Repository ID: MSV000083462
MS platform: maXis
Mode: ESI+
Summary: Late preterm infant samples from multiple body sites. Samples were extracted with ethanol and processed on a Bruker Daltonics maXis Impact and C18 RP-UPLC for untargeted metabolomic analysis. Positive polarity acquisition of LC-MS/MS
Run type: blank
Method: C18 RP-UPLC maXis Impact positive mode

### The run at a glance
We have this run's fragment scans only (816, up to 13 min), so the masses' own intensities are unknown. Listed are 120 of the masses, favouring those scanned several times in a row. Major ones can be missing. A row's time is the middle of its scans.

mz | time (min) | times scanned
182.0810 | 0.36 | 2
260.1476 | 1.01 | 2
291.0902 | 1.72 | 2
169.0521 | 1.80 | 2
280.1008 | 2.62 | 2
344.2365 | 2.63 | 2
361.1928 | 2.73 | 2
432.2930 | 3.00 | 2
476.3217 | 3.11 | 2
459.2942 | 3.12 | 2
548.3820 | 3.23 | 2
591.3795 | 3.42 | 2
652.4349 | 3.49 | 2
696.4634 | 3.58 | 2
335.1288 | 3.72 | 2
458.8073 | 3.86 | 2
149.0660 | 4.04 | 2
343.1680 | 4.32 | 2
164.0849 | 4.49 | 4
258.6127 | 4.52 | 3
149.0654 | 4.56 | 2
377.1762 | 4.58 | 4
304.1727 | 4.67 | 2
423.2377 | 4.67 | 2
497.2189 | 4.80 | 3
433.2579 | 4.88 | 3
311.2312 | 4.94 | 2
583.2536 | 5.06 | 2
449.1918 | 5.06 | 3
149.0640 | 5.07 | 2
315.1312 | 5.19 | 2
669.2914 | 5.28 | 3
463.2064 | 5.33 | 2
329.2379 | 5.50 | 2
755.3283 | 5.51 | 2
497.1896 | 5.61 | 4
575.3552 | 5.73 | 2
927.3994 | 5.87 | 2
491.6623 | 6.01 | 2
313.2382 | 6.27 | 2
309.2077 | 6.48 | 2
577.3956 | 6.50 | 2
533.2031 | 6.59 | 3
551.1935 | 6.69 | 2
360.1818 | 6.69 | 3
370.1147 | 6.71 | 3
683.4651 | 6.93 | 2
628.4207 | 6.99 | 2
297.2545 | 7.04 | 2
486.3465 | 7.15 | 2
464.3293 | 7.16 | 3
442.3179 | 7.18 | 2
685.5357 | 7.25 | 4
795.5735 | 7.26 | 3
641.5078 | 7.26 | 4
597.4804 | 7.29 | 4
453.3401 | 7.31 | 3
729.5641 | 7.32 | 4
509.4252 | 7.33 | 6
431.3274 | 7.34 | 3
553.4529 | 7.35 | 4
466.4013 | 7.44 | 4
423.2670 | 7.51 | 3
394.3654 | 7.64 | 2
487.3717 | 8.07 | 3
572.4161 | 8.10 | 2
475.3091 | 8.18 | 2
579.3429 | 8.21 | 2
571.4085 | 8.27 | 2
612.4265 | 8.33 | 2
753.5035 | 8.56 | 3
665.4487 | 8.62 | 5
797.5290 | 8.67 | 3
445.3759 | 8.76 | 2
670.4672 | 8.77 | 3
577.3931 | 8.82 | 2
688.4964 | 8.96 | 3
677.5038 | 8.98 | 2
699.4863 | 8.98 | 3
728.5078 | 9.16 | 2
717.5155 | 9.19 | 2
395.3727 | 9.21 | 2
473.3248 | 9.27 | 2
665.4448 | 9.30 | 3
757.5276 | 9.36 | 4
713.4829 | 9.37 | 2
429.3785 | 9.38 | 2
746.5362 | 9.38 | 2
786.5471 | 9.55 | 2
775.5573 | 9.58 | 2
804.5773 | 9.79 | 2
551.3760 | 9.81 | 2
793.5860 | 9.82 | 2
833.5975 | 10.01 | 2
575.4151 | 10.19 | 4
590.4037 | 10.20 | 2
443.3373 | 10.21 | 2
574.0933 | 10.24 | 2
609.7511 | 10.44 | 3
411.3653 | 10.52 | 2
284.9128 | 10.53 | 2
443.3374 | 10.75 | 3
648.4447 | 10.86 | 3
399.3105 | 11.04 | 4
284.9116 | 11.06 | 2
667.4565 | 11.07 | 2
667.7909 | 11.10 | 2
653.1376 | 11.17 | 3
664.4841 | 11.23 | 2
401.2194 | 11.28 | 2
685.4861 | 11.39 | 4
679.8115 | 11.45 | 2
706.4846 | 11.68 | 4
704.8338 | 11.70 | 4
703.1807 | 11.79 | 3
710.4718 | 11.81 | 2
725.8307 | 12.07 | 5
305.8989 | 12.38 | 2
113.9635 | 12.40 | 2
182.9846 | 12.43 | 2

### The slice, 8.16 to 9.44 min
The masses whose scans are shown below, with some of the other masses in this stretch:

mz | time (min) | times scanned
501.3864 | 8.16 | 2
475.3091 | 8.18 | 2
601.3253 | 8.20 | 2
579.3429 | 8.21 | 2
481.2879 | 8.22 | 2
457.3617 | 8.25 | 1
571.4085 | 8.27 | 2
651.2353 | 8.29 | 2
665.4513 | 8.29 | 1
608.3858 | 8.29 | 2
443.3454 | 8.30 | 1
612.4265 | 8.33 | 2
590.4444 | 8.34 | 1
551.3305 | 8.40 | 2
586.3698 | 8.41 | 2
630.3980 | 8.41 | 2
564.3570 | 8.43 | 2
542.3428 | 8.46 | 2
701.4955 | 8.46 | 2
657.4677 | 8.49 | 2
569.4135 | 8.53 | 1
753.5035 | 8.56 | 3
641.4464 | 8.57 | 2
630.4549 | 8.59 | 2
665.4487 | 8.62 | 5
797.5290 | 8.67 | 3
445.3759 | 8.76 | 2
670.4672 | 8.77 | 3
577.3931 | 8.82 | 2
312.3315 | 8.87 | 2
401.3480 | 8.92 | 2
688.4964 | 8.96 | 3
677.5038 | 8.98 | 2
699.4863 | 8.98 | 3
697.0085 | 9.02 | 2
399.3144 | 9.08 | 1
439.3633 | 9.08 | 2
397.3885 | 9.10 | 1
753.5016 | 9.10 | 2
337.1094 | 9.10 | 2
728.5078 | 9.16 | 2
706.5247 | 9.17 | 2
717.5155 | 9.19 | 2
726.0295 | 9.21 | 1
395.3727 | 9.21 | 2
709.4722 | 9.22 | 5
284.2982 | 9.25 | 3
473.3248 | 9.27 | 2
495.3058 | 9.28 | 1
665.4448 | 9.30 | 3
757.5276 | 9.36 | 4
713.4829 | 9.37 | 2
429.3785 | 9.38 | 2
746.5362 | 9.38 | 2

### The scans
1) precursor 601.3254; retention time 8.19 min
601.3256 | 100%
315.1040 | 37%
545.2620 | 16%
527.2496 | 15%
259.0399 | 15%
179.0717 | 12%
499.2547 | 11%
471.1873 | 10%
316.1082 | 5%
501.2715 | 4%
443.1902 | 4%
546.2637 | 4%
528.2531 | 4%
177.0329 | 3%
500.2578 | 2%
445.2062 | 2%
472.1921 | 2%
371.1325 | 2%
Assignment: Losses from the precursor: C4H8 to 545.2620. Formula candidates: C30H49O12+ 0.18.

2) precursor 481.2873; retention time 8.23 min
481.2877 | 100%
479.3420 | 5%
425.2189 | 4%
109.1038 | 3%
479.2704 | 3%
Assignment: Best ion formula, uncertain: C32H37N2O2+. A better scan would help confirm this.

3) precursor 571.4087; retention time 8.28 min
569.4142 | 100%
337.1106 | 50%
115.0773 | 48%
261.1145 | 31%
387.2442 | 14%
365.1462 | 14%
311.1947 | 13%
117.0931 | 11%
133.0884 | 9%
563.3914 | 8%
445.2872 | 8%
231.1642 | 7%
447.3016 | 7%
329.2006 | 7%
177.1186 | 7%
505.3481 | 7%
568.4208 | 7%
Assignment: Small ions: 117.0931 C6H13O2+, 115.0773 C6H11O2+.

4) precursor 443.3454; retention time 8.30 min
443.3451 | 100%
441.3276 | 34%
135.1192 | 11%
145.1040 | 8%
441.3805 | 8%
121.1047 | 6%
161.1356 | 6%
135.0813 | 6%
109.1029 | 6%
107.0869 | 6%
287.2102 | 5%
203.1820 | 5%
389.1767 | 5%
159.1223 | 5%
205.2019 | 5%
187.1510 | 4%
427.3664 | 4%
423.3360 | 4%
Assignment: Losses from the precursor: HF to 423.3360. Small ions: 109.1029 C8H13+, 107.0869 C8H11+.

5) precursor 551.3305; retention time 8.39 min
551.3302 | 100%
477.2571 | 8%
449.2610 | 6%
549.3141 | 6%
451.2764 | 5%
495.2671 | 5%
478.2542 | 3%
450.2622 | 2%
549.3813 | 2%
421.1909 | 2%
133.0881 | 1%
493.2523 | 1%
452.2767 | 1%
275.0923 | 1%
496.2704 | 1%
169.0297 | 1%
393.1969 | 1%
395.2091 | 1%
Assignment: Best ion formula, uncertain: C33H44FN2O4+. A better scan would help confirm this.
Ranked candidates for C33H43FN2O4 [M+H]+:
- Cc1nc2c(cc(C3CCC(C)(C)CC3)n2C)c(-c2cc(F)c3c(c2C)CCCO3)c1C(OC(C)(C)C)C(=O)O 0.27
- other 0.73
Annotated peaks:
- 393.1969 C24H26FN2O2+
- 421.1909 C25H26FN2O3+
- 477.2571 C29H34FN2O3+ loss of C4H10O
- 493.2523 C29H34FN2O4+ loss of C4H10
- 495.2671 C29H36FN2O4+ loss of C4H8
- 551.3302 C33H44FN2O4+ (precursor)

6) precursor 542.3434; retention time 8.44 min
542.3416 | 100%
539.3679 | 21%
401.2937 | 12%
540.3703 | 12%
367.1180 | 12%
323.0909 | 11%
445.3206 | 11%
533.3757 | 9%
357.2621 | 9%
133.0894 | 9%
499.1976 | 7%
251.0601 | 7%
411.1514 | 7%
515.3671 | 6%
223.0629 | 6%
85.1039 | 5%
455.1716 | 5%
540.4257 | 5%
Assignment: Not annotated.

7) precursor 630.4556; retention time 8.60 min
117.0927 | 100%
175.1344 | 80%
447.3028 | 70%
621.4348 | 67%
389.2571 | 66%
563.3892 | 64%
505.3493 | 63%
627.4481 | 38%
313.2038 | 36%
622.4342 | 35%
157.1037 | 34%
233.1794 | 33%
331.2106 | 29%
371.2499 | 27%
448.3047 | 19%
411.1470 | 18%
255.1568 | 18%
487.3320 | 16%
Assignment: The ion is C32H65NNaO9+. This ion alone may not settle the call.
Annotated peaks:
- 117.0927 C6H13O2+
- 175.1344 C9H19O3+
- 389.2571 C20H37O7+

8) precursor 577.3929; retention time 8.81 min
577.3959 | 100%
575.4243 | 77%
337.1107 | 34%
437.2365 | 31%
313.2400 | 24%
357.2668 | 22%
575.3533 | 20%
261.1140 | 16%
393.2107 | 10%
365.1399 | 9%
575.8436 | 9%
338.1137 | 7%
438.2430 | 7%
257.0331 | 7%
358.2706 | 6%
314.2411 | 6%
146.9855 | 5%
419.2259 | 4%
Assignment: Best ion formula, uncertain: C28H58NaO10+.

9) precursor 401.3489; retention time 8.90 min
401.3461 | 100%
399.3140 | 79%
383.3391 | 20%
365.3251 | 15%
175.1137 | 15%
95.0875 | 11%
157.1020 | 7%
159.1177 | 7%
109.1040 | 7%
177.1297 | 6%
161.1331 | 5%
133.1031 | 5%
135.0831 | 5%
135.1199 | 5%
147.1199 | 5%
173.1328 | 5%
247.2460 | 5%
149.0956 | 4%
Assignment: Losses from the precursor: H2O to 383.3391, 2 H2O to 365.3251. Small ions: 95.0875 C7H11+.

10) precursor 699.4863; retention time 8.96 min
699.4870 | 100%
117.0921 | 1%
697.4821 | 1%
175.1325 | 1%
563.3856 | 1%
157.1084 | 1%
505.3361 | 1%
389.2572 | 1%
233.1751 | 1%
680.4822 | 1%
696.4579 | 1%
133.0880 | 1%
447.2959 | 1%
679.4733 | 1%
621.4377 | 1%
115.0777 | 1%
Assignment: Best ion formula, uncertain: C38H69NO8P+. The selected precursor is its M+1 isotope peak.

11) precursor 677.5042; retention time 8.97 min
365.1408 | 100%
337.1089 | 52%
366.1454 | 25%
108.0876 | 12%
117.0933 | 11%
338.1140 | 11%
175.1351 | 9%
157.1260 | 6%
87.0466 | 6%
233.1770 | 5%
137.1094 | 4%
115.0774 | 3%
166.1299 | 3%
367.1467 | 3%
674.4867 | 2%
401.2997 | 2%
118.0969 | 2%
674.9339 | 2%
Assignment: Best ion formula, uncertain: C37H70N2NaO7+. A better scan would help confirm this.

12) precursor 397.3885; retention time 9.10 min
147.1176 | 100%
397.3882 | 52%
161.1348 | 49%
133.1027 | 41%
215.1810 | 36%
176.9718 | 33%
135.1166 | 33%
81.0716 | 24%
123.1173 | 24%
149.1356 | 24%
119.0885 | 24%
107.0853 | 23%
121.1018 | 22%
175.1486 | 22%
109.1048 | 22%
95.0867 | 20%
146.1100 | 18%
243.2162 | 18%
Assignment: The ion is C29H49+. Class: Steroids and steroid derivatives.
Ranked candidates for C29H52O2 [M+H-2H2O]+:
- CCC(CCC(C)C1CCC2C3CCC4CC(O)CCC4(C)C3CC(O)C12C)C(C)C 0.06
- Stigmastane-3,6-diol, CCC(CCC(C)C1CCC2C3CC(O)C4CC(O)CCC4(C)C3CCC12C)C(C)C 0.05
- other 0.89
Annotated peaks:
- 81.0716 C6H9+
- 95.0867 C7H11+
- 107.0853 C8H11+
- 121.1018 C9H13+
- 123.1173 C9H15+
- 133.1027 C10H13+
- 135.1166 C10H15+
- 147.1176 C11H15+
- 175.1486 C13H19+
- 215.1810 C16H23+
- 397.3882 C29H49+ (precursor)

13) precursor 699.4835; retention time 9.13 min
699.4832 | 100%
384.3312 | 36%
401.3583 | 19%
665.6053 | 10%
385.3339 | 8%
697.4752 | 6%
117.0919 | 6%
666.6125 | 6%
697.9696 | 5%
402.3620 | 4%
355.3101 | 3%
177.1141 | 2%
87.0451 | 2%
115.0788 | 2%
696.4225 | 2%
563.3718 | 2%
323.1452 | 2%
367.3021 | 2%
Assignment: A weak lead: PC 30:4, C38H68NO8P, [M+H]+. The selected precursor is its M+1 isotope peak.

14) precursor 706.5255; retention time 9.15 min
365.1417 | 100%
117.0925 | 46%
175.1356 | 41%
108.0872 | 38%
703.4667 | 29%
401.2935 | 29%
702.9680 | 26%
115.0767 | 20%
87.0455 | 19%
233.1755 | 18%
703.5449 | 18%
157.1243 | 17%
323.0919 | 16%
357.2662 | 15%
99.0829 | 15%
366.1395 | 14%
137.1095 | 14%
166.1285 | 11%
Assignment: Small ions: 157.1243 C9H17O2+, 87.0455 C4H7O2+.

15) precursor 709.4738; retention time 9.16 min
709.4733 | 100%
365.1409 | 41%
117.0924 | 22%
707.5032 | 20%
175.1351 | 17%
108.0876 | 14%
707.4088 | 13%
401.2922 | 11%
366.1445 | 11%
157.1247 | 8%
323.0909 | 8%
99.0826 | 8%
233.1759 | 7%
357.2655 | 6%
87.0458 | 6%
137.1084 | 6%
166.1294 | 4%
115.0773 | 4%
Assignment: Small ions: 137.1084 C8H13N2+, 115.0773 C6H11O2+, 87.0458 C4H7O2+.

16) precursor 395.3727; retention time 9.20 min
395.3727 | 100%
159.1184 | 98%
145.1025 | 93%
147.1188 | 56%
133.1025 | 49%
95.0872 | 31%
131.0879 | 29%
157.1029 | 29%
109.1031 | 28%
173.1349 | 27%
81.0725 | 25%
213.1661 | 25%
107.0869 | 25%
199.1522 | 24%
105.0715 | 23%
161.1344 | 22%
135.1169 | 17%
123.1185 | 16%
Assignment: Best ion formula, uncertain: C29H47+. A better scan would help confirm this.
Ranked candidates:
- Ikshusterol, CCC(CCC(C)C1CCC2C3C(O)C=C4CC(O)CCC4(C)C3CCC12C)C(C)C as [M+H-2H2O]+ 0.13
- Stigmast-4-ene-3,6-diol, CCC(CCC(C)C1CCC2C3CC(O)C4=CC(O)CCC4(C)C3CCC12C)C(C)C as [M+H-2H2O]+ 0.03
- CCC(CCC(C)C1CCC2C3C=CC4=CC=CCC4(C)C3CCC12C)C(C)C as [M+H]+ 0.03
- other 0.81
Annotated peaks:
- 95.0872 C7H11+
- 105.0715 C8H9+
- 107.0869 C8H11+
- 109.1031 C8H13+
- 123.1185 C9H15+
- 133.1025 C10H13+
- 135.1169 C10H15+
- 145.1025 C11H13+
- 147.1188 C11H15+
- 157.1029 C12H13+
- 159.1184 C12H15+
- 161.1344 C12H17+
- 213.1661 C16H21+
- 395.3727 C29H47+ (precursor)

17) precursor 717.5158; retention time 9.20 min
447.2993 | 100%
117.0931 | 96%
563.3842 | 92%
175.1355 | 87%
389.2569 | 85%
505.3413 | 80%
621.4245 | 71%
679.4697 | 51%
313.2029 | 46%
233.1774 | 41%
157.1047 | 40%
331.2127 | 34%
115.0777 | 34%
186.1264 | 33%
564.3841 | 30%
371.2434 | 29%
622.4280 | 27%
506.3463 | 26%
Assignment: Small ions: 117.0931 C6H13O2+.

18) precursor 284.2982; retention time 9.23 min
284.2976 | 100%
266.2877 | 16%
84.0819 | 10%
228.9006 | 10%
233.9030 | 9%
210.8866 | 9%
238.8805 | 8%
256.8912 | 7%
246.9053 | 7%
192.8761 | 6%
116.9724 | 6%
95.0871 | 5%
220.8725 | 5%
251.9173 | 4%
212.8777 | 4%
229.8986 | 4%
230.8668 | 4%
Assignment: C18H38NO+; most likely C18H37NO as [M+H]+. No structure assigned.

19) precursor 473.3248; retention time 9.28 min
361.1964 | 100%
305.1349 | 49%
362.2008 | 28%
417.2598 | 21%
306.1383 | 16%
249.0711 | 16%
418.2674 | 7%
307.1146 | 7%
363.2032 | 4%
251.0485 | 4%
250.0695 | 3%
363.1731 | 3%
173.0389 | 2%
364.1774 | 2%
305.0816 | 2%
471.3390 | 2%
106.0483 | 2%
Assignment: C29H46O3P+; most likely C29H45O3P as [M+H]+. No structure assigned. Class: Benzene and substituted derivatives.
Ranked candidates for C29H45O3P [M+H]+:
- CC(C)(C)c1ccc(OP(C)(=O)Oc2ccc(C(C)(C)C)cc2C(C)(C)C)c(C(C)(C)C)c1 0.25
- bis(2,4-ditert-butylphenyl) methyl phosphite, COP(Oc1ccc(C(C)(C)C)cc1C(C)(C)C)Oc1ccc(C(C)(C)C)cc1C(C)(C)C 0.14
- Cc1cc(C(C)(C)C)c(OP(O)Oc2ccc(C(C)(C)C)cc2C(C)(C)C)c(C(C)(C)C)c1 0.11
- other 0.50
Annotated peaks:
- 361.1964 C21H30O3P+
- 417.2598 C25H38O3P+ loss of C4H8

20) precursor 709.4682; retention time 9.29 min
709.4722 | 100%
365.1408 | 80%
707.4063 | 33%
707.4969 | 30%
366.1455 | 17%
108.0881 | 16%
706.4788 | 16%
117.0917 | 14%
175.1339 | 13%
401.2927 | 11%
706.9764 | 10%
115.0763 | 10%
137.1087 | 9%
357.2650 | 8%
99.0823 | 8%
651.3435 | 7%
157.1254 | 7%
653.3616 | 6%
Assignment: Small ions: 137.1087 C8H13N2+, 99.0823 C6H11O+.

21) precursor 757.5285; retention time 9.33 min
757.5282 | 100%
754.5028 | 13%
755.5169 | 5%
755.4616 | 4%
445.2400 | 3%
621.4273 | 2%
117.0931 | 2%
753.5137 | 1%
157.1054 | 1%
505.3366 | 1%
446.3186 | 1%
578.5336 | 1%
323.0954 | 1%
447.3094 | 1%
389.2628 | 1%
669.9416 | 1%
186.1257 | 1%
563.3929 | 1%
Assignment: Best ion formula, uncertain: C42H75N2NaO6P+. This ion alone may not settle the call.

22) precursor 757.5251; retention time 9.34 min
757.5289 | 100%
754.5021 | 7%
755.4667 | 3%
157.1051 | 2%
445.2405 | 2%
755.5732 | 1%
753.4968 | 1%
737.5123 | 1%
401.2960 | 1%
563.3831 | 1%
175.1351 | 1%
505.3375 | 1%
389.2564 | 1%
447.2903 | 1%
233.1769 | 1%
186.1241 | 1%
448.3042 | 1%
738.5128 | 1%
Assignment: Best ion formula, uncertain: C42H75N2NaO6P+. This ion alone may not settle the call.

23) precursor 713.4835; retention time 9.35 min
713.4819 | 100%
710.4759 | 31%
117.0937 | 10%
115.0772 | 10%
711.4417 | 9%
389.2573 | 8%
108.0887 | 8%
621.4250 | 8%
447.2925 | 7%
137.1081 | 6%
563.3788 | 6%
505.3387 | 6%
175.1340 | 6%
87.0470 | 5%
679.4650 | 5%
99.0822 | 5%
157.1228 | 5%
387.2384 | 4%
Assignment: Small ions: 137.1081 C8H13N2+, 115.0772 C6H11O2+, 99.0822 C6H11O+.

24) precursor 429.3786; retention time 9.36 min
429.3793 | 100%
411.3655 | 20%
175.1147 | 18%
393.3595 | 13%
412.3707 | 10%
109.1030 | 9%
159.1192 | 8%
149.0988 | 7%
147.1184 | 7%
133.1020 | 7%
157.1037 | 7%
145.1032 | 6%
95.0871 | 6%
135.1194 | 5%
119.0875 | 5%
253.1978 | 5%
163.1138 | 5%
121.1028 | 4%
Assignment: Losses from the precursor: H2O to 411.3655, 2 H2O to 393.3595. Small ions: 121.1028 C9H13+, 109.1030 C8H13+, 95.0871 C7H11+.

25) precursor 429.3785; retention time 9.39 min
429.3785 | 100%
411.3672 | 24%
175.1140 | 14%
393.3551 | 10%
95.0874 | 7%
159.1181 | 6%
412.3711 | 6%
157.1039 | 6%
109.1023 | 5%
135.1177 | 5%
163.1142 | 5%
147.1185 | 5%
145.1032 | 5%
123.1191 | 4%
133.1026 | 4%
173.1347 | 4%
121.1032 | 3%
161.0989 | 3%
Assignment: [M+H]+ of C29H48O2; a weak lead is CCC(CCC(C)C1CCC2C3C(=O)C=C4CC(O)CCC4(C)C3CCC12C)C(C)C or something close to it. Class: Steroids and steroid derivatives.
Ranked candidates for C29H48O2 [M+H]+:
- CCC(CCC(C)C1CCC2C3C(=O)C=C4CC(O)CCC4(C)C3CCC12C)C(C)C 0.35
- CCC(CCC(C)C1CCC2C3C(C=O)=C4CC(O)CCC4(C)C3CCC12C)C(C)C 0.07
- Stigmastane-3,6-dione, CCC(CCC(C)C1CCC2C3CC(=O)C4CC(=O)CCC4(C)C3CCC12C)C(C)C 0.05
- other 0.53
Annotated peaks:
- 95.0874 C7H11+
- 109.1023 C8H13+
- 121.1032 C9H13+
- 133.1026 C10H13+
- 135.1177 C10H15+
- 145.1032 C11H13+
- 147.1185 C11H15+
- 159.1181 C12H15+
- 173.1347 C13H17+
- 175.1140 C12H15O+
- 393.3551 C29H45+ loss of 2 H2O
- 411.3672 C29H47O+ loss of H2O
- 429.3785 C29H49O2+ (precursor)

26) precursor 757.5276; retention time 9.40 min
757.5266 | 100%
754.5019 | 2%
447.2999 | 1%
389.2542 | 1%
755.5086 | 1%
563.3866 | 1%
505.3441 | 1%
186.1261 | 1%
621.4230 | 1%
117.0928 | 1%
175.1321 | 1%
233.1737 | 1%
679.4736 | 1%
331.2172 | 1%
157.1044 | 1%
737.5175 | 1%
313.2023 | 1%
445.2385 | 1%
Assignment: Best ion formula, uncertain: C42H75N2NaO6P+. This ion alone may not settle the call.
Annotated peaks:
- 117.0928 C6H13O2+
- 175.1321 C9H19O3+
- 679.4736 C36H69N2NaO6P+ loss of C6H6
- 757.5266 C42H75N2NaO6P+ (precursor)

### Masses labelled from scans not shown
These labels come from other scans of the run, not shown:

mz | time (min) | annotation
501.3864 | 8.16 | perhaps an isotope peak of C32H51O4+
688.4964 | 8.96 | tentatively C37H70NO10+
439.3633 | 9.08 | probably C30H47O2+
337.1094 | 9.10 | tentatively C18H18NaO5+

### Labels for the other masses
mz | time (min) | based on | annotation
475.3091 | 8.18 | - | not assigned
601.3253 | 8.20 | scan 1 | not assigned
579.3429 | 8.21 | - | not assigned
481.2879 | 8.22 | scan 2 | tentatively C32H37N2O2+
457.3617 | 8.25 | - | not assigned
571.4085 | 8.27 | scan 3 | not assigned
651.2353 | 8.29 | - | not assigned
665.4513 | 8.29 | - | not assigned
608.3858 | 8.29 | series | likely a PEG-type polymer or detergent, one of a series 44.026 Da apart in neutral mass
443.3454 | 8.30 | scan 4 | not assigned
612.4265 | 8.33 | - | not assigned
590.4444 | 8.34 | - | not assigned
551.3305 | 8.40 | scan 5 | tentatively C33H44FN2O4+
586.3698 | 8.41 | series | likely a PEG-type polymer or detergent, one of a series 44.026 Da apart in neutral mass
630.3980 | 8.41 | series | likely a PEG-type polymer or detergent, one of a series 44.026 Da apart in neutral mass
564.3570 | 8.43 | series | likely a PEG-type polymer or detergent, one of a series 44.026 Da apart in neutral mass
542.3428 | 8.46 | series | likely a PEG-type polymer or detergent, one of a series 44.026 Da apart in neutral mass
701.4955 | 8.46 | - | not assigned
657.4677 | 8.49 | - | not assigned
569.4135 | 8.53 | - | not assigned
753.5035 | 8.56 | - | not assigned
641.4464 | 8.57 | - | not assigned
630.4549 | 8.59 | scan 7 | probably C32H65NNaO9+
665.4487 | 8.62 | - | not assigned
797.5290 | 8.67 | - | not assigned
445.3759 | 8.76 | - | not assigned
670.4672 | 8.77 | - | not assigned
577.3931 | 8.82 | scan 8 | tentatively C28H58NaO10+
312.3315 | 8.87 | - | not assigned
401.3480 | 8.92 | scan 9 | not assigned
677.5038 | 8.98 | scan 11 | tentatively C37H70N2NaO7+
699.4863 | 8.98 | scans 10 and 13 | perhaps an isotope peak of C38H69NO8P+
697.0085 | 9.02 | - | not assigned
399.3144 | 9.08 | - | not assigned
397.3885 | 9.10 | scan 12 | C29H49+
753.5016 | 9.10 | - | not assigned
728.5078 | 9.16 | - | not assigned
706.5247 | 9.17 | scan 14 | not assigned
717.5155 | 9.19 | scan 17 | not assigned
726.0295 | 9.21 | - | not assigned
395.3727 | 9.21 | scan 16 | tentatively C29H47+
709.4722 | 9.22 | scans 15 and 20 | not assigned
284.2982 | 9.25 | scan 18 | probably C18H37NO [M+H]+
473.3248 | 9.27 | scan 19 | probably C29H45O3P [M+H]+
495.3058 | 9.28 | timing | probably [M+Na]+ of the molecule that gives 473.3248 (C29H45O3P)
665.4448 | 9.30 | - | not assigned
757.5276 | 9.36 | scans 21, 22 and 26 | tentatively C42H75N2NaO6P+
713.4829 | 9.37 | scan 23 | not assigned
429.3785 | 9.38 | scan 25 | tentatively CCC(CCC(C)C1CCC2C3C(=O)C=C4CC(O)CCC4(C)C3CCC12C)C(C)C or an isomer, C29H48O2 [M+H]+
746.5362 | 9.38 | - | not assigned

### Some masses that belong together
- At 9.27 min, 2 masses probably come from one molecule, C29H45O3P: 473.3248 [M+H]+ and 495.3058 [M+Na]+.